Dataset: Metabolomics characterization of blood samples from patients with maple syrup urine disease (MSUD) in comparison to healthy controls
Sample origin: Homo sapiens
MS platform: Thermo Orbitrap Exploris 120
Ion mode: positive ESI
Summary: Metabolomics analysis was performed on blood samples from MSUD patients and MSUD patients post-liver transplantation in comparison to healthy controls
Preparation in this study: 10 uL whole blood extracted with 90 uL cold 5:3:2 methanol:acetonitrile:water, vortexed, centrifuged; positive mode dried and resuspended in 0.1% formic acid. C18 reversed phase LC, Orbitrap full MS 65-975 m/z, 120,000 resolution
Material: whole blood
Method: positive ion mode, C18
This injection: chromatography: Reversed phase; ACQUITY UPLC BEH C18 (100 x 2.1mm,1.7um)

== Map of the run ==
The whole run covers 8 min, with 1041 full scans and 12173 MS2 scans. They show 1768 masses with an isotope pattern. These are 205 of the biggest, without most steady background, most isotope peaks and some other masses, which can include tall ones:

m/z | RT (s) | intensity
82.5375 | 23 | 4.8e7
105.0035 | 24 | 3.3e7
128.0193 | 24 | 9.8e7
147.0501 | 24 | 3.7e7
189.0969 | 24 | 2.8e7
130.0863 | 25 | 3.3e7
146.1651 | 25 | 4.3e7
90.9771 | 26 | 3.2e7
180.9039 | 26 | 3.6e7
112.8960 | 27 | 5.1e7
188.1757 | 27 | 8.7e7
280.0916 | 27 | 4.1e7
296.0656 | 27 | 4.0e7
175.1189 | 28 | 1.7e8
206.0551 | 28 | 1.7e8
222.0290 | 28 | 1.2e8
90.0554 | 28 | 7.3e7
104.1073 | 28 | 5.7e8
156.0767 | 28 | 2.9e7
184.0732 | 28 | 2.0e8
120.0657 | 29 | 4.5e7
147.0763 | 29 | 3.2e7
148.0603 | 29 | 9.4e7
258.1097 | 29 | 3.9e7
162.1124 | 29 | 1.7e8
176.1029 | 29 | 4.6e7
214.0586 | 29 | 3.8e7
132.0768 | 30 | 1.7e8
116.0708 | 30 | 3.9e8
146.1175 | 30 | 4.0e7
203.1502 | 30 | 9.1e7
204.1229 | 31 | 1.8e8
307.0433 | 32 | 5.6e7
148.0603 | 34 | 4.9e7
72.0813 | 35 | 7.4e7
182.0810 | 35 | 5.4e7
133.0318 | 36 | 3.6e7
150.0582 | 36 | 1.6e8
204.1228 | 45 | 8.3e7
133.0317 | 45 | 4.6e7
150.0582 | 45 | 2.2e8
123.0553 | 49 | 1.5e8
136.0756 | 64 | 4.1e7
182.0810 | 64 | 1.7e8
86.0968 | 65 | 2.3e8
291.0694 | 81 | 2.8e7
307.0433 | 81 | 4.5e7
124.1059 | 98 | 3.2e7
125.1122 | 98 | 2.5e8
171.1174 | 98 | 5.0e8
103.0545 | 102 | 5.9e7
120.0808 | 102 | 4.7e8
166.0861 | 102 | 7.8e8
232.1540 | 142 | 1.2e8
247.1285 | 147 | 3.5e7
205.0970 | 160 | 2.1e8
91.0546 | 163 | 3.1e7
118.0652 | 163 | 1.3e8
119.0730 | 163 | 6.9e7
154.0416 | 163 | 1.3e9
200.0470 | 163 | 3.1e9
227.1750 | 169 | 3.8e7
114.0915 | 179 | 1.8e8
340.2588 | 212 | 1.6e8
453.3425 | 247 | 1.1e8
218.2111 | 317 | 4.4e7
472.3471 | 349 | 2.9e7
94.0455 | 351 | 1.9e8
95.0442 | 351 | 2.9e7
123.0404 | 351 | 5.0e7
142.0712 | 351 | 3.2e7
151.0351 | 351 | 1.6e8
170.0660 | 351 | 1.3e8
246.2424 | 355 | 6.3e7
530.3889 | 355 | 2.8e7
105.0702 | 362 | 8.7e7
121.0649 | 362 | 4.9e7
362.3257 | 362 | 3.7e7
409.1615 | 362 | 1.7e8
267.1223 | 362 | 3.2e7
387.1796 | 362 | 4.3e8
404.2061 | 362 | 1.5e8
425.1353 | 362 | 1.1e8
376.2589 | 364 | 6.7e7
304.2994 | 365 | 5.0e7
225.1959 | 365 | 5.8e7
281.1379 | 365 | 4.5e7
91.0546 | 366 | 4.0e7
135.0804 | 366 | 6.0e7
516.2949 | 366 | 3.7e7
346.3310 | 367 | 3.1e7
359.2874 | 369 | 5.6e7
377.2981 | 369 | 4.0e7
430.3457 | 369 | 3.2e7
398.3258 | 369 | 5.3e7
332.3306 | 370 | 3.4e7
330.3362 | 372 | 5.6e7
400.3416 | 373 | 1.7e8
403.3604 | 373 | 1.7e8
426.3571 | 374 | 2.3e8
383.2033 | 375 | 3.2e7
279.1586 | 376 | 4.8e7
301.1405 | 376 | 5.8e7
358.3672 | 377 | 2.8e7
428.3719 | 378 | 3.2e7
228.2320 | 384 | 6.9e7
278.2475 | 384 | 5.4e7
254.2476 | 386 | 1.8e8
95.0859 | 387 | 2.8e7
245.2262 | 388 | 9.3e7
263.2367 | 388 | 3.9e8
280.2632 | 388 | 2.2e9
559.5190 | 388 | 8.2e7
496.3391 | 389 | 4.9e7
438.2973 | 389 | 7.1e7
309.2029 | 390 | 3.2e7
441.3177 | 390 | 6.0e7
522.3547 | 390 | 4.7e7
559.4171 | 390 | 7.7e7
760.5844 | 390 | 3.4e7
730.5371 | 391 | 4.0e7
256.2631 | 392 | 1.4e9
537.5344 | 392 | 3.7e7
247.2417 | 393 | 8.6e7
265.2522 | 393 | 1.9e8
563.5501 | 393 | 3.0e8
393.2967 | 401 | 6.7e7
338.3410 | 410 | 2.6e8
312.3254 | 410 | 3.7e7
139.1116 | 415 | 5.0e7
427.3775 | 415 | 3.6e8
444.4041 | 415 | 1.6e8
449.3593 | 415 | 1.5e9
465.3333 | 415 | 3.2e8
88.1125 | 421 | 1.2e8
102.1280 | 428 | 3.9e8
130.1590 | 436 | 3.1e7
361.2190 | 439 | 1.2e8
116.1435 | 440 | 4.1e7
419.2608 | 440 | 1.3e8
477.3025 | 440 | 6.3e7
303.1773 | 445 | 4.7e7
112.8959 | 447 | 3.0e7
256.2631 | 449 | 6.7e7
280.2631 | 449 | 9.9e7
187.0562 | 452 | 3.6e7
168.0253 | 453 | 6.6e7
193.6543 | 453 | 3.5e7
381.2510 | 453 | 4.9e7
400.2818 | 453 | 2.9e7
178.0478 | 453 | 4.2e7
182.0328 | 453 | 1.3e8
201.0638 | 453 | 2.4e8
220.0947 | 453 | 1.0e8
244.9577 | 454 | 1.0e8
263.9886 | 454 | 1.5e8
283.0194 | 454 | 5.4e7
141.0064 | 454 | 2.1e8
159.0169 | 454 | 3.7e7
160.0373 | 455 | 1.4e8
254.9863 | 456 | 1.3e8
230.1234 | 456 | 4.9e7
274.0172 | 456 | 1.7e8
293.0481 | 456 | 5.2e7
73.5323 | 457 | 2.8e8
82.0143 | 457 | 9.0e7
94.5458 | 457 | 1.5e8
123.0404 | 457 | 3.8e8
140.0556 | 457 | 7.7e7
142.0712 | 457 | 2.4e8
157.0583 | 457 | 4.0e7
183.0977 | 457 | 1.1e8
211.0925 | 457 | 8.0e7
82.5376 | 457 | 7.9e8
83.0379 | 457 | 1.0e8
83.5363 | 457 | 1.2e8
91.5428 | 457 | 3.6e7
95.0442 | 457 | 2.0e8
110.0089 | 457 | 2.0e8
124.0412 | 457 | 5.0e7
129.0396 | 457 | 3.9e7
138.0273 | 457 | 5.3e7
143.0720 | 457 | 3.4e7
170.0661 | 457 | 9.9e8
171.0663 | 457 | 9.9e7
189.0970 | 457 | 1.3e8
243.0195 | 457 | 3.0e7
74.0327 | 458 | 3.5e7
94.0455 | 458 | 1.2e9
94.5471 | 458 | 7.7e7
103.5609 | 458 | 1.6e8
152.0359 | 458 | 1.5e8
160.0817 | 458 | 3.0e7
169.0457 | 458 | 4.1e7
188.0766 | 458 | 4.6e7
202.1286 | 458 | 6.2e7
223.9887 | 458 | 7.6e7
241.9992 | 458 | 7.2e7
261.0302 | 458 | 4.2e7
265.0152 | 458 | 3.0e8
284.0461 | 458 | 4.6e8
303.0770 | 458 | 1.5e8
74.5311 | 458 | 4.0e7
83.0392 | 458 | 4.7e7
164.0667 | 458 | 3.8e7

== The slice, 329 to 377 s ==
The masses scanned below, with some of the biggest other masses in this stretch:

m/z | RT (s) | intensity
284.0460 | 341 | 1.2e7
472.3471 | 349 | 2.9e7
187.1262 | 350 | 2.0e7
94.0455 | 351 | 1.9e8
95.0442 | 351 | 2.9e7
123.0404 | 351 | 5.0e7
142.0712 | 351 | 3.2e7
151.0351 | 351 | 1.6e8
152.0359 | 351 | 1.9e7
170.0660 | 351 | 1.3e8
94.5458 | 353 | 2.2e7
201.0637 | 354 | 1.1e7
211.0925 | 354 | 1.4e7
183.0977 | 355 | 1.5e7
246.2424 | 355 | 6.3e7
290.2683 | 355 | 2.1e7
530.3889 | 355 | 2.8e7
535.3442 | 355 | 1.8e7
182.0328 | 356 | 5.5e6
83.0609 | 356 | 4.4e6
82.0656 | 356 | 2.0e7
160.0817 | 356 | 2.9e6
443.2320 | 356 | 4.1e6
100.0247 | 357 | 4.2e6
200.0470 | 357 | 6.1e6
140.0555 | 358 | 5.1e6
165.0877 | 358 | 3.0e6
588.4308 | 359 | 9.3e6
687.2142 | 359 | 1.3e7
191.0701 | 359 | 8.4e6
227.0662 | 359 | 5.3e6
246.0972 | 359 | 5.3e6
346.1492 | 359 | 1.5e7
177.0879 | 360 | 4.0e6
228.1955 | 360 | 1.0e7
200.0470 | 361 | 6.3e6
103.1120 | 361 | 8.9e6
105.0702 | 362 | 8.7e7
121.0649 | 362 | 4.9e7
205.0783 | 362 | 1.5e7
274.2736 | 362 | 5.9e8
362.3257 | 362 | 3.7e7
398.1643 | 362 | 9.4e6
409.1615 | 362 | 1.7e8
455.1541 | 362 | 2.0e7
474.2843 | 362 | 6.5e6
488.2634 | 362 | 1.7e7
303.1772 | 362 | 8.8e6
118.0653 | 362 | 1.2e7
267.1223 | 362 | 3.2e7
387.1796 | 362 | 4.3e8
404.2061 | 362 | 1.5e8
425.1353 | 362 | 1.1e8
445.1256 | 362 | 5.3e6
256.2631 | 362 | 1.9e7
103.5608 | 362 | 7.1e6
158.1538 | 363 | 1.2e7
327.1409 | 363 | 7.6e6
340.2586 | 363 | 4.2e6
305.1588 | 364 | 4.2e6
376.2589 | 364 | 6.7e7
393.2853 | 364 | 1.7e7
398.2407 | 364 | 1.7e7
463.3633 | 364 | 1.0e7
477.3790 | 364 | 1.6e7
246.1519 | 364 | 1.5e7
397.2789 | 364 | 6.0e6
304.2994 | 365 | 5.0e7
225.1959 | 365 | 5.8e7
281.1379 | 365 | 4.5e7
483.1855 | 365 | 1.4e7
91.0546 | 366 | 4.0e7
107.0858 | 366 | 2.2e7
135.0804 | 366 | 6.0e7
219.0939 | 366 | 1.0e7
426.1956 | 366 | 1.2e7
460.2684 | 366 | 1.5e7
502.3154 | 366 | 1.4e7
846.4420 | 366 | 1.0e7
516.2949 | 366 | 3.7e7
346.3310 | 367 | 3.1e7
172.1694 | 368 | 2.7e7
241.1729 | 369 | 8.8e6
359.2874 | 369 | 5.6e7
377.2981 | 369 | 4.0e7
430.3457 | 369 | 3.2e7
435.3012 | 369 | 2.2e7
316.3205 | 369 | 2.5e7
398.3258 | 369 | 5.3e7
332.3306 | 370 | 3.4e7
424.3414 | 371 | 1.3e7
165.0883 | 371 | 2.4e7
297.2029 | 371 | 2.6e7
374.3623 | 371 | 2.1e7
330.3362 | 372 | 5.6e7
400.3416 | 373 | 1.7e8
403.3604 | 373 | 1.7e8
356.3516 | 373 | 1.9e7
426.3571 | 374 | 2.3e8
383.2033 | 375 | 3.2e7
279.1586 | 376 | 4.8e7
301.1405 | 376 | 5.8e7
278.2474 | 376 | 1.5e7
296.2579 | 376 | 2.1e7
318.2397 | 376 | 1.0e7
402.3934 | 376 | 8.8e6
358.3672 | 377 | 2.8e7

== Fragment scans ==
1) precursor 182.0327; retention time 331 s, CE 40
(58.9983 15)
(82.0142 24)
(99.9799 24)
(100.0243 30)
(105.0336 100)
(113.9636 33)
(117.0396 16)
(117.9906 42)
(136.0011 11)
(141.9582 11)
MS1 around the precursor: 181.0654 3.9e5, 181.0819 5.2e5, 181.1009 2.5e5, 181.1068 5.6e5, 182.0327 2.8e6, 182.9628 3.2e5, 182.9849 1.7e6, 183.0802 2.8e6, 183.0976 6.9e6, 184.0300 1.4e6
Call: No annotation.

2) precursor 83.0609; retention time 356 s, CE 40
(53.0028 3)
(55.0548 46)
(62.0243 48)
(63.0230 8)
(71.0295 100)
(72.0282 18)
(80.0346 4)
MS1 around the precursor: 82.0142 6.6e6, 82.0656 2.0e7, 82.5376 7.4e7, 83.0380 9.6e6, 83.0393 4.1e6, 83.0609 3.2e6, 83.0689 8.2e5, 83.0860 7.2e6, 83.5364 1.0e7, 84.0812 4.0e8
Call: Low-mass fragments fit 55.0548 C4H7+. The spectrum may be mixed.

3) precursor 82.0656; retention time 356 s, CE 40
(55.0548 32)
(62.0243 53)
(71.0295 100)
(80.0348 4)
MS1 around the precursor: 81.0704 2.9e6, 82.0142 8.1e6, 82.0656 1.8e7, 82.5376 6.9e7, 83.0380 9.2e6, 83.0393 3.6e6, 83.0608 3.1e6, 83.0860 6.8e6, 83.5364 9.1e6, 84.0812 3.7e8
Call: Neutral losses: HCN to 55.0548. Low-mass fragments fit 55.0548 C4H7+. The spectrum may be mixed.

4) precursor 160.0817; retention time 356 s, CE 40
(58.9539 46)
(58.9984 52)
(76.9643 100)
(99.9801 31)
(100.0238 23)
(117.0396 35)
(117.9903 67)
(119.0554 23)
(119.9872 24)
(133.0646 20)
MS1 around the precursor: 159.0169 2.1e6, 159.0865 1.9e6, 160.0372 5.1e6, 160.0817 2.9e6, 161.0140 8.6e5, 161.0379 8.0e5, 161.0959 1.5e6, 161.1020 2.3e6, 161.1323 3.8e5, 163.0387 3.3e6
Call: Probably not a sample metabolite as such: magnesium adduct ion, MgC5H14NO3+. Confidence 0.57. The spectrum may be mixed.

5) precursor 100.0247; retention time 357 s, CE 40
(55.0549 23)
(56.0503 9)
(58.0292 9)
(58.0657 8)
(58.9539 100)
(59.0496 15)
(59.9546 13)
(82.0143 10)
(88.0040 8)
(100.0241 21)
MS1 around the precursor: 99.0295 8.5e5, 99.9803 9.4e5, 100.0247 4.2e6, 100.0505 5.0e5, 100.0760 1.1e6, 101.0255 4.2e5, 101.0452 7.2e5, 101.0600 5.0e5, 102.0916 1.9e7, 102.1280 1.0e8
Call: Neutral losses: H2O to 82.0143.

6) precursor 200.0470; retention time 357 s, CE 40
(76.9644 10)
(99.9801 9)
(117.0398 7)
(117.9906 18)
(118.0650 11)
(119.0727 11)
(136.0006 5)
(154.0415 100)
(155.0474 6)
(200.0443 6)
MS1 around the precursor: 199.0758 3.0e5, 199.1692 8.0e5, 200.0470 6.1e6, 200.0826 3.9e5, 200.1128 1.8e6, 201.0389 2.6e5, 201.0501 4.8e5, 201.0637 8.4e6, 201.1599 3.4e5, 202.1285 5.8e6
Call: [M+H]+ of C9H10ClNO2; best candidate, uncertain: Fenclonine, NC(Cc1ccc(Cl)cc1)C(=O)O. Confidence 0.54.
Ranked candidates for C9H10ClNO2 [M+H]+:
- Fenclonine, NC(Cc1ccc(Cl)cc1)C(=O)O 0.54
- 2-Chloro-phenylalanine, NC(Cc1ccccc1Cl)C(=O)O 0.07
- 3-chloro-phenylalanine, NC(Cc1cccc(Cl)c1)C(=O)O 0.05
- something else 0.34
Annotated peaks:
- 118.0650 = C8H8N+ (loss of CH3ClO2)
- 119.0727 = C8H9N+•
- 154.0415 = C8H9ClN+ (loss of CH2O2)

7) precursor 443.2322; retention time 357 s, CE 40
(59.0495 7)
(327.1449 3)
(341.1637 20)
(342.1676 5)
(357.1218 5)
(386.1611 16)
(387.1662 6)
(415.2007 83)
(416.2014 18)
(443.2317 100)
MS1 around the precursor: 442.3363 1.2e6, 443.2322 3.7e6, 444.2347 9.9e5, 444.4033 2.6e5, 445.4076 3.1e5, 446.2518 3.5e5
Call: Ion formula probably C28H31N2O3+. Confidence 0.85.
Annotated peaks:
- 59.0495 = C3H7O+
- 415.2007 = C26H27N2O3+ (loss of C2H4)
- 443.2317 = C28H31N2O3+ (precursor)

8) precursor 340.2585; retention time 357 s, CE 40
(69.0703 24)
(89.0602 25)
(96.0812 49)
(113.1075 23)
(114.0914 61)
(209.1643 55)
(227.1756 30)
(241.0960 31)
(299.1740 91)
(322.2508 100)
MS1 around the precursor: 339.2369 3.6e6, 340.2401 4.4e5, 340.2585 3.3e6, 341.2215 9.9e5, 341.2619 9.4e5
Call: Low-mass fragments fit 114.0914 C6H12NO+, 113.1075 C6H13N2+, 96.0812 C6H10N+, 89.0602 C4H9O2+, 69.0703 C5H9+. Possible markers: 89.0602 (polyethylene glycol unit).

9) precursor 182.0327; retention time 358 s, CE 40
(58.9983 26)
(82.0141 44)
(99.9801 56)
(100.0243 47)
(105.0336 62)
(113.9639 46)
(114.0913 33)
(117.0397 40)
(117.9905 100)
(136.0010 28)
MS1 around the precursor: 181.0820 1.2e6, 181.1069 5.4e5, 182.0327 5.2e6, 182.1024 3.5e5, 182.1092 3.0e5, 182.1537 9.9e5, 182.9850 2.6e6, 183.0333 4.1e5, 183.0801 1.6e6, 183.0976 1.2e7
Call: Unknown.

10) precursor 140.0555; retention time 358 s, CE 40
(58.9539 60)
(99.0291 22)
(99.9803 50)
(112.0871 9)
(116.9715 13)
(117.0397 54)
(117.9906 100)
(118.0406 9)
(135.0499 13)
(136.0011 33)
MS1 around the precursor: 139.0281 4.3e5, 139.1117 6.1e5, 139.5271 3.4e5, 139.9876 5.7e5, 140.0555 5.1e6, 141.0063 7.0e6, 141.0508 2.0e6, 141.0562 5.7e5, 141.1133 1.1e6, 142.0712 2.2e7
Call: Probably not a sample metabolite as such: magnesium adduct ion, MgC5H10NO2+. Confidence 0.67.

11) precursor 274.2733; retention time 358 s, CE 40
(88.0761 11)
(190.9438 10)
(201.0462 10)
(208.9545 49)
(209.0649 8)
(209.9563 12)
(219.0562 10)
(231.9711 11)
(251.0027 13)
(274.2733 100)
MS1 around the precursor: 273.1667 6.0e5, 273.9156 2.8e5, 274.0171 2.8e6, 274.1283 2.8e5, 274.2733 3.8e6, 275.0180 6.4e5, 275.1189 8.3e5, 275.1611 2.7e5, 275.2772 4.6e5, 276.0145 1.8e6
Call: Ion formula probably C16H36NO2+. The spectrum may be mixed.

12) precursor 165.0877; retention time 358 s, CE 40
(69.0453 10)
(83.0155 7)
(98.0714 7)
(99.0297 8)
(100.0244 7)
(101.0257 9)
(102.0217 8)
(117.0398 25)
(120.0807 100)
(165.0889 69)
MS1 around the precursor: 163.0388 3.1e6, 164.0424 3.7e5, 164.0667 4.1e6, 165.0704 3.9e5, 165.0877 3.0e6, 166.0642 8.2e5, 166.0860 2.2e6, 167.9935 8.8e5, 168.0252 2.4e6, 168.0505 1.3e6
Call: Probably not a sample metabolite as such: magnesium adduct ion, MgC7H13N2O+. This scan alone may not settle the call. Confidence 0.72.

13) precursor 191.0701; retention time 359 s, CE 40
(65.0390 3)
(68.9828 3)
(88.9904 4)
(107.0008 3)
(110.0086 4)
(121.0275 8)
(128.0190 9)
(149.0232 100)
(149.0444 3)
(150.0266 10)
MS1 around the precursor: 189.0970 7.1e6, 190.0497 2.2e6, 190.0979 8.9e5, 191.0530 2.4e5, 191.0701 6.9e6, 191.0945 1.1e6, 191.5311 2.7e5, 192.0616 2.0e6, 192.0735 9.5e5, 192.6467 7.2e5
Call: Ion formula probably C11H11O3+. Confidence 0.81.
Annotated peaks:
- 149.0232 = C8H5O3+ (loss of C3H6)

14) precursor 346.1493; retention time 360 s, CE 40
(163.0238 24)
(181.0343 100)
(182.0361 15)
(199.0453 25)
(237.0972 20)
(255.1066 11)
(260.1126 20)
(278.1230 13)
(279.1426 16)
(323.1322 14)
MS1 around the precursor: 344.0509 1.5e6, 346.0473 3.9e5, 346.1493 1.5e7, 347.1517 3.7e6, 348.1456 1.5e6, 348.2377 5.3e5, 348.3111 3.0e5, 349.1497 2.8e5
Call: Ranked ion formulas (unconfirmed): C15H24NO8+ 0.76. Top candidate: [M+NH4]+ of C15H20O8. Under C15H24NO8+: assigned ions: 278.1230 C11H20NO7+, 260.1126 C11H18NO6+, 237.0972 C9H17O7+, 199.0453 C5H11O8+, 181.0343 C5H9O7+, 163.0238 C5H7O6+.

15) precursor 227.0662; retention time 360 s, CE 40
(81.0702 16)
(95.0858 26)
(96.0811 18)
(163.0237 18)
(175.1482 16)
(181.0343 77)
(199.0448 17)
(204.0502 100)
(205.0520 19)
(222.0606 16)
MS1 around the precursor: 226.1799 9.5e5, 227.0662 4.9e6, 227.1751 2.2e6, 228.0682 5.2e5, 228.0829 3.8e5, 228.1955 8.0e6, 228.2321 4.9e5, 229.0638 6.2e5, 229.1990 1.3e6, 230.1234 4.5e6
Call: Low-mass fragments fit 96.0811 C6H10N+.

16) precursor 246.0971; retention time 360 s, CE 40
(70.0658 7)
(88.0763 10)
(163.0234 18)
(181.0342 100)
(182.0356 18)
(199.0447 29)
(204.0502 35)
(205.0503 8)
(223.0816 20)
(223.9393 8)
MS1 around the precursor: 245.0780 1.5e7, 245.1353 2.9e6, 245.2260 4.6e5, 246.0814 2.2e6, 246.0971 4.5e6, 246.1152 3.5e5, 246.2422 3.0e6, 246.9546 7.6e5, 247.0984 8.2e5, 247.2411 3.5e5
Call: Ion formula probably C10H16NO6+. The call may need more than this one scan. The spectrum may be mixed.

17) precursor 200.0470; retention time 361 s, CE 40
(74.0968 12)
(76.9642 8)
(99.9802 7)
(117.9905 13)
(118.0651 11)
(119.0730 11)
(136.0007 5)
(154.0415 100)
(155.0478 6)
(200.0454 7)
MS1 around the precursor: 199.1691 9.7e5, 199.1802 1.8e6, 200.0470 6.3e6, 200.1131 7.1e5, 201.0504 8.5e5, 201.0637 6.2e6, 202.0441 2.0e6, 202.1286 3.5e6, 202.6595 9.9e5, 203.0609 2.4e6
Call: [M+H]+ of C9H10ClNO2; best candidate, uncertain: Fenclonine, NC(Cc1ccc(Cl)cc1)C(=O)O. Confidence 0.53.
Ranked candidates for C9H10ClNO2 [M+H]+:
- Fenclonine, NC(Cc1ccc(Cl)cc1)C(=O)O 0.53
- 2-Chloro-phenylalanine, NC(Cc1ccccc1Cl)C(=O)O 0.07
- 3-chloro-phenylalanine, NC(Cc1cccc(Cl)c1)C(=O)O 0.05
- something else 0.35
Annotated peaks:
- 118.0651 = C8H8N+ (loss of CH3ClO2)
- 119.0730 = C8H9N+•
- 154.0415 = C8H9ClN+ (loss of CH2O2)
- 200.0454 = C9H11ClNO2+ (precursor)

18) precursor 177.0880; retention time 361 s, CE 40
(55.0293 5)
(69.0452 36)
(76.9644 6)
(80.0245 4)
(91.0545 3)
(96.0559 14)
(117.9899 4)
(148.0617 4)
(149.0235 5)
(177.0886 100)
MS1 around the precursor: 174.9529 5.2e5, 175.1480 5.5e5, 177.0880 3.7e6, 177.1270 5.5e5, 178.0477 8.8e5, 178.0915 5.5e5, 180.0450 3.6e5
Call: Ion C7H9N6+, likely [M+H]+ of C7H8N6; structure open. Confidence 0.75.
Annotated peaks:
- 55.0293 = C2H3N2+
- 69.0452 = C3H5N2+
- 80.0245 = C3H2N3+ (loss of C4H7N3)
- 96.0559 = C4H6N3+ (loss of C3H3N3)
- 148.0617 = C6H6N5+ (loss of CH3N)
- 177.0886 = C7H9N6+ (precursor)

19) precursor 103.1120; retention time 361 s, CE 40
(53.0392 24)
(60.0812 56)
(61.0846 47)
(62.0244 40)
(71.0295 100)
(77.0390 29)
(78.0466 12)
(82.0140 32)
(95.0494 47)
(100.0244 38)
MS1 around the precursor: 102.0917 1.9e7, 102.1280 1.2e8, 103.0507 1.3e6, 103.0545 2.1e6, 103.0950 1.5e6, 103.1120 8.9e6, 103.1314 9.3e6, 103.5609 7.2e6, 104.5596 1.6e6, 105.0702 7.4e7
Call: Ion formula probably C6H15O+. This ion alone may not settle the call. Some main peaks are unassigned, so the spectrum may be mixed. The spectrum may be mixed.

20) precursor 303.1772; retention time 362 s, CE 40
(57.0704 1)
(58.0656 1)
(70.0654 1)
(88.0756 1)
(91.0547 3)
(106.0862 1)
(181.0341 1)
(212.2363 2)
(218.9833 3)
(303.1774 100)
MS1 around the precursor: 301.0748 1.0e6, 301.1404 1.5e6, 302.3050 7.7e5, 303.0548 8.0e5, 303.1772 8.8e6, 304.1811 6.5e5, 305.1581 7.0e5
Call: Low-mass fragments fit 106.0862 C4H12NO2+, 91.0547 C7H7+, 88.0756 C4H10NO+, 70.0654 C4H8N+, 58.0656 C3H8N+, 57.0704 C4H9+. Possible markers: 91.0547 (benzyl or tropylium), 70.0654 (proline immonium).

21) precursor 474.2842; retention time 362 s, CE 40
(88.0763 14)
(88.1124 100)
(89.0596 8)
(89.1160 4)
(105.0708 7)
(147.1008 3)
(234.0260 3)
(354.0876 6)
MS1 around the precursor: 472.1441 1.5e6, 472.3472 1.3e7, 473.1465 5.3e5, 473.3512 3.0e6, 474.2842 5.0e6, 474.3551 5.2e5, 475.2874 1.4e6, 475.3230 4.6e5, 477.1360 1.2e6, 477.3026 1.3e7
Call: Low-mass fragments fit 89.0596 C4H9O2+, 88.1124 C5H14N+, 88.0763 C4H10NO+.

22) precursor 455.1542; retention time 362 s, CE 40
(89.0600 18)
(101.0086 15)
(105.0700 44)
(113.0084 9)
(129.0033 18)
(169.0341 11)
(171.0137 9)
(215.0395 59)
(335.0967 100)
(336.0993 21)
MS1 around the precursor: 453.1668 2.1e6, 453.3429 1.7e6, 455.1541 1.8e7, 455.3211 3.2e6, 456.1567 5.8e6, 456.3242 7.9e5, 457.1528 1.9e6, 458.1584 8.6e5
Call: Low-mass fragments fit 105.0700 C8H9+, 89.0600 C4H9O2+. Possible markers: 89.0600 (polyethylene glycol unit).

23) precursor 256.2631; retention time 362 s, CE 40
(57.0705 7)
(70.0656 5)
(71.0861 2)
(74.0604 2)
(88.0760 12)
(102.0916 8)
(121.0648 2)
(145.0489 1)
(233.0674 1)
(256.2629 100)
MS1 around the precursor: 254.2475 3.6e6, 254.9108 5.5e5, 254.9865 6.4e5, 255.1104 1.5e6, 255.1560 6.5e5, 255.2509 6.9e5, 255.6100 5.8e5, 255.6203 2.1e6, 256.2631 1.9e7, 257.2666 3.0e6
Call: [M+H]+ of C16H33NO; probably Palmitamide, CCCCCCCCCCCCCCCC(N)=O or a near isomer. Confidence 0.83. Class: Fatty Acyls.
Annotated peaks:
- 57.0705 = C4H9+
- 70.0656 = C4H8N+
- 71.0861 = C5H11+
- 74.0604 = C3H8NO+
- 88.0760 = C4H10NO+
- 102.0916 = C5H12NO+
- 256.2629 = C16H34NO+ (precursor)

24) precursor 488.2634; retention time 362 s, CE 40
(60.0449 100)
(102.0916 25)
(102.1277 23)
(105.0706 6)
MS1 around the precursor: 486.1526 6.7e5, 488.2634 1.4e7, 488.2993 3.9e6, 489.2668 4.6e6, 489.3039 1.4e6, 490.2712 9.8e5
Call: Ranked ion formulas (unconfirmed): C27H38NO7+ 0.87. Under C27H38NO7+: fragment formulas: 105.0706 C8H9+, 102.1277 C6H16N+, 102.0916 C5H12NO+, 60.0449 C2H6NO+.

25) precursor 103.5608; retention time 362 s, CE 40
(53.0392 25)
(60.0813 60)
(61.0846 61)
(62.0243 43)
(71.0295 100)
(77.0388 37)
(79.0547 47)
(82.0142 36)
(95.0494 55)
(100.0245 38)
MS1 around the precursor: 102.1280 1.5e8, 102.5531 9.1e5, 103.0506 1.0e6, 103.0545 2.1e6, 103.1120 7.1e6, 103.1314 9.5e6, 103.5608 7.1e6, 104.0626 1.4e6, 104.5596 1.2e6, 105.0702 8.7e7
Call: No confident match or formula. The spectrum may be mixed.

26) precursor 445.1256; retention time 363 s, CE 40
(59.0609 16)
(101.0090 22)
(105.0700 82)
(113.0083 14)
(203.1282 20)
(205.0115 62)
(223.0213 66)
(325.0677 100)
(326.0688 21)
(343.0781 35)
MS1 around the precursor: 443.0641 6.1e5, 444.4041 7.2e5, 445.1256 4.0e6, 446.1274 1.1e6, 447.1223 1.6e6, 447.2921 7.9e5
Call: Low-mass fragments fit 105.0700 C8H9+, 59.0609 C2H7N2+.

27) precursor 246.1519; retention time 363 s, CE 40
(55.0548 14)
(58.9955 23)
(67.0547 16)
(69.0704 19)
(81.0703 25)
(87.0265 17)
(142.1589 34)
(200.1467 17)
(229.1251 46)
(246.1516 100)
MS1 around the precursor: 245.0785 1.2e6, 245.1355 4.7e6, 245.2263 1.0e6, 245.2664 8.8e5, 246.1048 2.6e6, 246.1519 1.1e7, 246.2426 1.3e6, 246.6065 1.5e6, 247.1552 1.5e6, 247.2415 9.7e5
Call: [M+H]+ of C12H23NO2S; best candidate, uncertain: 2-octyl-1,3-thiazolidine-4-carboxylic acid, CCCCCCCCC1NC(C(=O)O)CS1. Confidence 0.68.
Ranked candidates for C12H23NO2S [M+H]+:
- 2-octyl-1,3-thiazolidine-4-carboxylic acid, CCCCCCCCC1NC(C(=O)O)CS1 0.68
- something else 0.32
Annotated peaks:
- 55.0548 = C4H7+
- 58.9955 = C2H3S+
- 67.0547 = C5H7+
- 69.0704 = C5H9+
- 81.0703 = C6H9+
- 87.0265 = C4H7S+
- 142.1589 = C9H20N+
- 200.1467 = C11H22NS+ (loss of CH2O2)
- 229.1251 = C12H21O2S+ (loss of NH3)
- 246.1516 = C12H24NO2S+ (precursor)

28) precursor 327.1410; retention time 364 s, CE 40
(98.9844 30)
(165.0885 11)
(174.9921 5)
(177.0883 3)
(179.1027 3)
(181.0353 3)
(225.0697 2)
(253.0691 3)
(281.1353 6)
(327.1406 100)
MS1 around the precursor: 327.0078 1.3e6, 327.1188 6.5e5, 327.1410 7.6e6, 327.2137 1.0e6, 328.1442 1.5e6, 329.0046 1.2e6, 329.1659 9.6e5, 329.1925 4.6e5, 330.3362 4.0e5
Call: Ion C14H24NaO7+, likely [M+Na]+ of C14H24O7; structure open. Confidence 0.71.
Ranked candidates for C14H24O7 [M+Na]+:
- 1,3-Dibutyl citrate, CCCCOC(=O)CC(O)(CC(=O)OCCCC)C(=O)O 0.08
- CC(C)COC(=O)CC(O)(CC(=O)OCC(C)C)C(=O)O 0.04
- something else 0.88
Annotated peaks:
- 165.0885 = C8H14NaO2+
- 177.0883 = C9H14NaO2+
- 181.0353 = C5H9O7+
- 253.0691 = C10H14NaO6+ (loss of C4H10O)
- 281.1353 = C13H22NaO5+ (loss of CH2O2)
- 327.1406 = C14H24NaO7+ (precursor)

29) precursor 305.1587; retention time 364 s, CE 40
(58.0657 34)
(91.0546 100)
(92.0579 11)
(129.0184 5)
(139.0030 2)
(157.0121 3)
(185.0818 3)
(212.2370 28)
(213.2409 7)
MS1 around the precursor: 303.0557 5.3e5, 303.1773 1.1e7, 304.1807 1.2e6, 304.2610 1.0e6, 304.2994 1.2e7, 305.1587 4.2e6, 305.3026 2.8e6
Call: Appears at about the same time as scan 28, and the two masses fit one molecule, C14H24O7, as [M+Na]+ there and [M+H]+ here. That would make the ion C14H25O7+.
Annotated peaks:
- 91.0546 = C7H7+
- 129.0184 = C5H5O4+

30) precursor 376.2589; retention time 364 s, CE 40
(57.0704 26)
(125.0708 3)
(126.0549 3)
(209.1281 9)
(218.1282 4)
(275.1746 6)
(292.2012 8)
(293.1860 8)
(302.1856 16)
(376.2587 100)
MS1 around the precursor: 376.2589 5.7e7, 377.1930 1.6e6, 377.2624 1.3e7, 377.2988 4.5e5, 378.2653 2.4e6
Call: [M+H]+ of C21H33N3O3, probably CC(C)(C)C(=O)Nc1cc(NC(=O)C(C)(C)C)cc(NC(=O)C(C)(C)C)c1. Confidence 0.75. Class: Benzene and substituted derivatives.
Ranked candidates for C21H33N3O3 [M+H]+:
- CC(C)(C)C(=O)Nc1cc(NC(=O)C(C)(C)C)cc(NC(=O)C(C)(C)C)c1 0.75
- something else 0.25
Annotated peaks:
- 57.0704 = C4H9+ (piece *C(C)(C)C)
- 125.0708 = C6H9N2O+
- 126.0549 = C6H8NO2+
- 209.1281 = C11H17N2O2+
- 218.1282 = C12H16N3O+
- 293.1860 = C16H25N2O3+ (loss of C5H9N)
- 302.1856 = C17H24N3O2+ (loss of C4H10O)
- 376.2587 = C21H34N3O3+ (precursor)

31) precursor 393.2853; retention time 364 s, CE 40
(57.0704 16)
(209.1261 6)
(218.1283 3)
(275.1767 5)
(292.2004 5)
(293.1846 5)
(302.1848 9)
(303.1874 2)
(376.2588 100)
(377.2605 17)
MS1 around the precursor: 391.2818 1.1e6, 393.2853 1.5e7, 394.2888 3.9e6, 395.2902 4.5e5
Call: Comes out with scan 30, and the two masses fit one molecule, C21H33N3O3, as [M+H]+ there and [M+NH4]+ here. [M+NH4]+ of C21H33N3O3; best candidate, uncertain: CC(C)(C)C(=O)Nc1cc(NC(=O)C(C)(C)C)cc(NC(=O)C(C)(C)C)c1. Confidence 0.66.
Ranked candidates for C21H33N3O3 [M+NH4]+:
- CC(C)(C)C(=O)Nc1cc(NC(=O)C(C)(C)C)cc(NC(=O)C(C)(C)C)c1 0.66
- N-[3,5-bis(2-methylbutanoylamino)phenyl]-2-methylbutanamide, CCC(C)C(=O)Nc1cc(NC(=O)C(C)CC)cc(NC(=O)C(C)CC)c1 0.05
- something else 0.29
Annotated peaks:
- 57.0704 = C4H9+
- 275.1767 = C16H23N2O2+
- 376.2588 = C21H34N3O3+ (loss of NH3)

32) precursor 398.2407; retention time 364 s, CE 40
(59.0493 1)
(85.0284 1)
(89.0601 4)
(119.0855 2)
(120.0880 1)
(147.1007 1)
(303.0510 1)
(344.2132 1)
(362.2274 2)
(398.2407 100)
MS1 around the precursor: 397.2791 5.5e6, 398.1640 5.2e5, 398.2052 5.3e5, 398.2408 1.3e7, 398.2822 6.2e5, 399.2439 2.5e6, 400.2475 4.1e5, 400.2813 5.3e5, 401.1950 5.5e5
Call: Appears at about the same time as scan 30, and the two masses fit one molecule, C21H33N3O3, as [M+H]+ there and [M+Na]+ here. [M+Na]+ of C21H33N3O3; best candidate, uncertain: CC(C)(C)C(=O)Nc1cc(NC(=O)C(C)(C)C)cc(NC(=O)C(C)(C)C)c1. Confidence 0.61. Class: Benzene and substituted derivatives. This ion alone may not settle the call.
Annotated peaks:
- 59.0493 = C3H7O+
- 85.0284 = C4H5O2+
- 119.0855 = C9H11+
- 398.2407 = C21H33N3NaO3+ (precursor)

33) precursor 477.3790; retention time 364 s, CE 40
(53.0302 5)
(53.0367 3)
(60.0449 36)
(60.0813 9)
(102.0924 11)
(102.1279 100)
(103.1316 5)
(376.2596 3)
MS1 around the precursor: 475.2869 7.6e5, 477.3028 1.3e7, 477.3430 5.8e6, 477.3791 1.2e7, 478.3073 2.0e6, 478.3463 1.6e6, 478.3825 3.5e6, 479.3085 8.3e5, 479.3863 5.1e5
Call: Ranked ion formulas (unconfirmed): C27H49N4O3+ 0.70. Top candidate: [M+H]+ of C27H48N4O3. Under C27H49N4O3+: fragment formulas: 102.1279 C6H16N+, 102.0924 C5H12NO+, 60.0813 C3H10N+, 60.0449 C2H6NO+. The spectrum may be mixed.

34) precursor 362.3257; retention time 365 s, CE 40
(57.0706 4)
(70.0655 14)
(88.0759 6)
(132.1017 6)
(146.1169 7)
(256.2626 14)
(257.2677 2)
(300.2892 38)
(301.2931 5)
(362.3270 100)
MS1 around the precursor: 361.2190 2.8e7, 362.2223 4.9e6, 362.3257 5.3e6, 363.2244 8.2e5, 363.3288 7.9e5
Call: [M+H]+ of C20H43NO4; a weak lead is CCCCCCCCCCCCN(CCOCCO)CCOCCO or something close to it. Confidence 0.56.
Annotated peaks:
- 57.0706 = C4H9+
- 70.0655 = C4H8N+
- 88.0759 = C4H10NO+
- 132.1017 = C6H14NO2+
- 146.1169 = C7H16NO2+
- 300.2892 = C18H38NO2+ (loss of C2H6O2)
- 362.3270 = C20H44NO4+ (precursor)

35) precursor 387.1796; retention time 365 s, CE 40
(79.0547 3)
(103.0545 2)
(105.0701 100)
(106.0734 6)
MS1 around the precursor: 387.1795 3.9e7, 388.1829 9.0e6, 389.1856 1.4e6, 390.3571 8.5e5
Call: [M+H]+ of C22H26O6; best candidate, uncertain: Cc1ccc(C2OC3COC(c4ccc(C)cc4)OC3C(C(O)CO)O2)cc1. Confidence 0.59.
Ranked candidates for C22H26O6 [M+H]+:
- Cc1ccc(C2OC3COC(c4ccc(C)cc4)OC3C(C(O)CO)O2)cc1 0.59
- something else 0.41
Annotated peaks:
- 105.0701 = C8H9+

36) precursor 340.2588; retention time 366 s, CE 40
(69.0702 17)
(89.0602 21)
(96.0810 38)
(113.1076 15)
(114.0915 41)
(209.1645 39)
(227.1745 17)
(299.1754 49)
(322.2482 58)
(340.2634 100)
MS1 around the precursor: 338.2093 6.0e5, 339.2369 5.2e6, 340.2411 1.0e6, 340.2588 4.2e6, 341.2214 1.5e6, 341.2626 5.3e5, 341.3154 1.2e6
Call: Neutral losses: H2O to 322.2482. Low-mass fragments fit 114.0915 C6H12NO+, 113.1076 C6H13N2+, 96.0810 C6H10N+, 89.0602 C4H9O2+, 69.0702 C5H9+. Possible markers: 89.0602 (polyethylene glycol unit).

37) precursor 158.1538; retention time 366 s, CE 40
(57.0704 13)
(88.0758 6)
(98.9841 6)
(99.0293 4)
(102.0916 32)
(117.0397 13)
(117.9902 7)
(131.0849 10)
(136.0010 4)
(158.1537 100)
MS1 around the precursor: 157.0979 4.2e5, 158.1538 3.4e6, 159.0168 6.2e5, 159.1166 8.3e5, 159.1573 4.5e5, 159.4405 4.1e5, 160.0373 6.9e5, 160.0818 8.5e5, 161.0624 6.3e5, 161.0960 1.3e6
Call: Ion formula probably C9H20NO+. Confidence 0.82.
Annotated peaks:
- 57.0704 = C4H9+
- 88.0758 = C4H10NO+ (loss of C5H10)
- 102.0916 = C5H12NO+ (loss of C4H8)
- 158.1537 = C9H20NO+ (precursor)

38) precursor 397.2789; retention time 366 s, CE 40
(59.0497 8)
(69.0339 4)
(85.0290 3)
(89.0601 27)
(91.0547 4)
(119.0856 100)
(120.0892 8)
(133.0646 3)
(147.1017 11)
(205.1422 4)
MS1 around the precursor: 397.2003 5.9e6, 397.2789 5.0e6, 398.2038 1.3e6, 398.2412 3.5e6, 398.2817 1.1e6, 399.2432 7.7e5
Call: Ion C19H41O8+, likely [M+H]+ of C19H40O8; structure open. This scan alone may not settle the call. Confidence 0.89. The spectrum may be mixed.
Ranked candidates for C19H40O8 [M+H]+:
- CC(CO)OCC(C)OCC(C)OCC(C)OCC(C)OCCOCCO (in silico) 0.05
- COCC(O)COC(C)COC(C)COC(C)COC(C)COC(C)CO 0.05
- something else 0.90
Annotated peaks:
- 59.0497 = C3H7O+
- 89.0601 = C4H9O2+
- 91.0547 = C7H7+
- 119.0856 = C9H11+
- 147.1017 = C7H15O3+

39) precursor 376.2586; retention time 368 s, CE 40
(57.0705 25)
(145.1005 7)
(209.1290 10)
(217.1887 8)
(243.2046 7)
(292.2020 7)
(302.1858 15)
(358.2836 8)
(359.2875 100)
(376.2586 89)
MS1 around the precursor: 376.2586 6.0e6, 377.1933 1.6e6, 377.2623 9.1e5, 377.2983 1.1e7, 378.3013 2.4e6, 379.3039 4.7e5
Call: Ion formula probably C21H34N3O3+. This ion alone may not settle the call.

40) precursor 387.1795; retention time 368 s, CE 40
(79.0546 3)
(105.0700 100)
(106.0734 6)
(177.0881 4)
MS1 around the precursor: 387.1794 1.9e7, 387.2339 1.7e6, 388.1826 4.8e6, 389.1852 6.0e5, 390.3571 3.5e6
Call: [M+H]+ of C22H26O6; best candidate, uncertain: Cc1ccc(C2OC3COC(c4ccc(C)cc4)OC3C(C(O)CO)O2)cc1. Confidence 0.59.
Ranked candidates for C22H26O6 [M+H]+:
- Cc1ccc(C2OC3COC(c4ccc(C)cc4)OC3C(C(O)CO)O2)cc1 0.59
- something else 0.41
Annotated peaks:
- 105.0700 = C8H9+

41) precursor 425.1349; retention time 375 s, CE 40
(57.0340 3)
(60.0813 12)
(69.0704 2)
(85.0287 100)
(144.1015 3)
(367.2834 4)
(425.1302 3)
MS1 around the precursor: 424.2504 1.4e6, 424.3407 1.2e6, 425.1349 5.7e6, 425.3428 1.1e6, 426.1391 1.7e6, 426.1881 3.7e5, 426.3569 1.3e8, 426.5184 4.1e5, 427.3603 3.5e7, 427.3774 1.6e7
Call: Appears at about the same time as scan 35, and together they fit one molecule, C22H26O6, as [M+H]+ there and [M+K]+ here. That would make the ion C22H26KO6+.
Annotated peaks:
- 85.0287 = C4H5O2+

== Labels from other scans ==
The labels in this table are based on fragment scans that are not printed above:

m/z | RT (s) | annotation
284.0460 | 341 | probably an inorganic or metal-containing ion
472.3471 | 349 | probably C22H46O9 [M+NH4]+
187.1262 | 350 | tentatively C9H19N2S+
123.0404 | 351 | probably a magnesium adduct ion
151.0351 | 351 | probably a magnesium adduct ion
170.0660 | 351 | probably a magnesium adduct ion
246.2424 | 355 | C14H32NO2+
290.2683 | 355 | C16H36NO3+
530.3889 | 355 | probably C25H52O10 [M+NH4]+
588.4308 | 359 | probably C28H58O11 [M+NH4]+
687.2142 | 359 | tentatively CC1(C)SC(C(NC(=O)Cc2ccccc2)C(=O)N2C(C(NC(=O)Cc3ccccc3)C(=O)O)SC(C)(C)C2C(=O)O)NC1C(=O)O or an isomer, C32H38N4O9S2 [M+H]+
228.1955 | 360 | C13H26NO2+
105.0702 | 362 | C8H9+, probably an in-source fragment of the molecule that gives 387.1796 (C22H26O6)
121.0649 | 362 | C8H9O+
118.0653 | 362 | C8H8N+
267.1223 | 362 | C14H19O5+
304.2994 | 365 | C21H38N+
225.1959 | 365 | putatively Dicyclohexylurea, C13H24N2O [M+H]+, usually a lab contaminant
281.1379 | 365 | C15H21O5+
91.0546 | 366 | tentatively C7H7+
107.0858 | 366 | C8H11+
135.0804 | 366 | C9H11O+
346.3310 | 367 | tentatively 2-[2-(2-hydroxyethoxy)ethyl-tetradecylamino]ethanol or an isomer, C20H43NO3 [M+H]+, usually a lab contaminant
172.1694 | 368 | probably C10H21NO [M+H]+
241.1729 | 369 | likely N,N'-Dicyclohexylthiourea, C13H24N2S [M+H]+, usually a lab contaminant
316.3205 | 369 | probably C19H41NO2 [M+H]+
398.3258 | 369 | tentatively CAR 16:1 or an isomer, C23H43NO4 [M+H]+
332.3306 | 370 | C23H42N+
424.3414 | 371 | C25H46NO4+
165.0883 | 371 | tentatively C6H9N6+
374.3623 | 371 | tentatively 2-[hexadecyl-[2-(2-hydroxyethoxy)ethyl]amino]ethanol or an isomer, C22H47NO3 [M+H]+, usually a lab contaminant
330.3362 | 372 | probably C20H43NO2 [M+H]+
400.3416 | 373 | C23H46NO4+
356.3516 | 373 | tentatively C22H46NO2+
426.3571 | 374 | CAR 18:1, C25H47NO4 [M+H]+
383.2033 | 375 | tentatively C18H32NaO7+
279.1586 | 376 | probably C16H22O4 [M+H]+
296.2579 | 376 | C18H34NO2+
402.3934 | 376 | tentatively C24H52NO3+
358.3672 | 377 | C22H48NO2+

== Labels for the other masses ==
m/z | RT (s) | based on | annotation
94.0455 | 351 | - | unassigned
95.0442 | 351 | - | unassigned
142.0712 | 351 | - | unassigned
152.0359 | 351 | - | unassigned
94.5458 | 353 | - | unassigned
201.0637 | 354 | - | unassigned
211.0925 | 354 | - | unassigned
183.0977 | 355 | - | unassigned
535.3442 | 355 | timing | probably [M+Na]+ of the molecule that gives 530.3889 (C25H52O10)
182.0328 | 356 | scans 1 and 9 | unassigned
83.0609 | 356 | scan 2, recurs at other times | unassigned (perhaps background, or a peak's tail)
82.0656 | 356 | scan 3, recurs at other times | unassigned (perhaps background, or a peak's tail)
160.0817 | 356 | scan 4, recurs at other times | probably a magnesium adduct ion (perhaps background, or a peak's tail)
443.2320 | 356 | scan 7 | tentatively C28H31N2O3+
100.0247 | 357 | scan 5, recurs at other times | unassigned (perhaps background, or a peak's tail)
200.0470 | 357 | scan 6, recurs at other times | tentatively Fenclonine, C9H10ClNO2 [M+H]+, often an added standard (perhaps background, or a peak's tail)
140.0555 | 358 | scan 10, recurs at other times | probably a magnesium adduct ion (perhaps background, or a peak's tail)
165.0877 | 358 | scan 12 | probably a magnesium adduct ion
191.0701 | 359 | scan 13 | tentatively C11H11O3+
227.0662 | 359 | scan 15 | unassigned
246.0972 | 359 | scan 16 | tentatively C10H16NO6+ (the spectrum may be mixed)
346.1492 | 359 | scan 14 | unassigned
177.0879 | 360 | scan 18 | probably C7H8N6 [M+H]+
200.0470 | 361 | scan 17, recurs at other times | tentatively Fenclonine, C9H10ClNO2 [M+H]+, often an added standard (perhaps background, or a peak's tail)
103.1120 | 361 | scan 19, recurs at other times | tentatively C6H15O+ (the spectrum may be mixed) (perhaps background, or a peak's tail)
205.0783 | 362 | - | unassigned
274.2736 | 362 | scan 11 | tentatively C16H36NO2+ (the spectrum may be mixed)
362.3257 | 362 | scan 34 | tentatively CCCCCCCCCCCCN(CCOCCO)CCOCCO or an isomer, C20H43NO4 [M+H]+, usually a lab contaminant
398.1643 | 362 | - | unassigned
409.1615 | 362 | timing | probably [M+Na]+ of the molecule that gives 387.1796 (C22H26O6)
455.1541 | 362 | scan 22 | unassigned
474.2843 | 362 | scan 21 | unassigned
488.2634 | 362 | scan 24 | unassigned
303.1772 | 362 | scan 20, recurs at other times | unassigned (perhaps background, or a peak's tail)
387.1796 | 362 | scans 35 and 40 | tentatively Cc1ccc(C2OC3COC(c4ccc(C)cc4)OC3C(C(O)CO)O2)cc1, C22H26O6 [M+H]+
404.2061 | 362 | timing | probably [M+NH4]+ of the molecule that gives 387.1796 (C22H26O6)
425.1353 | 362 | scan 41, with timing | probably [M+K]+ of the molecule that gives 387.1796 (C22H26O6)
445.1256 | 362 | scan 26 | unassigned
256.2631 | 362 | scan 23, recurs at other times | likely Palmitamide or an isomer, C16H33NO [M+H]+, usually a lab contaminant (perhaps background, or a peak's tail)
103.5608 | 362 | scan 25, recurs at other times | unassigned (perhaps background, or a peak's tail)
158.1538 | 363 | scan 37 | tentatively C9H20NO+
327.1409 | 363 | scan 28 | probably C14H24O7 [M+Na]+
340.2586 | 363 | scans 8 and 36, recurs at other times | unassigned (perhaps background, or a peak's tail)
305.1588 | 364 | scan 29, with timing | probably [M+H]+ of the molecule that gives 327.1409 (C14H24O7)
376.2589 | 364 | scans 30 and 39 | likely CC(C)(C)C(=O)Nc1cc(NC(=O)C(C)(C)C)cc(NC(=O)C(C)(C)C)c1, C21H33N3O3 [M+H]+, usually a lab contaminant
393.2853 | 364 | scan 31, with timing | probably [M+NH4]+ of the molecule that gives 376.2589 (C21H33N3O3), usually a lab contaminant
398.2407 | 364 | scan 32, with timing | probably [M+Na]+ of the molecule that gives 376.2589 (C21H33N3O3), usually a lab contaminant
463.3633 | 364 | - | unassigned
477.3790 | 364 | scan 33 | unassigned
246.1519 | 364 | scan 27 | tentatively 2-octyl-1,3-thiazolidine-4-carboxylic acid, C12H23NO2S [M+H]+
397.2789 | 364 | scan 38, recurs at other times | probably C19H40O8 [M+H]+ (the spectrum may be mixed) (perhaps background, or a peak's tail)
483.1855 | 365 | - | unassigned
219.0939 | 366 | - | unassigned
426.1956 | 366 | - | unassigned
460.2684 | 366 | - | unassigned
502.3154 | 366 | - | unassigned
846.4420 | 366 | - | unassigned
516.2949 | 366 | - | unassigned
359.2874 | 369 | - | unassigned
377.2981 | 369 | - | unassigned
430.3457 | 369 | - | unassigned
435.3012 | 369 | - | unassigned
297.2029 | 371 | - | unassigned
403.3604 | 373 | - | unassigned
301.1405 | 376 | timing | probably [M+Na]+ of the molecule that gives 279.1586 (C16H22O4)
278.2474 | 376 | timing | probably [M+H-H2O]+ of the molecule that gives 296.2579 (C18H33NO2)
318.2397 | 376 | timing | probably [M+Na]+ of the molecule that gives 296.2579 (C18H33NO2)

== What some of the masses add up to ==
- At 355 s, 2 masses probably come from one molecule, C25H52O10: 530.3889 [M+NH4]+ and 535.3442 [M+Na]+.
- At 362 s, 5 masses probably come from one molecule, tentatively Cc1ccc(C2OC3COC(c4ccc(C)cc4)OC3C(C(O)CO)O2)cc1 (C22H26O6): 387.1796 [M+H]+, 409.1615 [M+Na]+, 404.2061 [M+NH4]+, 425.1353 [M+K]+ and 105.0702 fragment.
- At 363 s, 2 masses probably come from one molecule, C14H24O7: 327.1409 [M+Na]+ and 305.1588 [M+H]+.
- At 364 s, 3 masses probably come from one molecule, likely CC(C)(C)C(=O)Nc1cc(NC(=O)C(C)(C)C)cc(NC(=O)C(C)(C)C)c1 (C21H33N3O3), usually a lab contaminant: 376.2589 [M+H]+, 398.2407 [M+Na]+ and 393.2853 [M+NH4]+.
- At 376 s, 2 masses probably come from one molecule, C16H22O4: 279.1586 [M+H]+ and 301.1405 [M+Na]+.
- At 376 s, 3 masses probably come from one molecule, C18H33NO2: 296.2579 [M+H]+, 318.2397 [M+Na]+ and 278.2474 [M+H-H2O]+.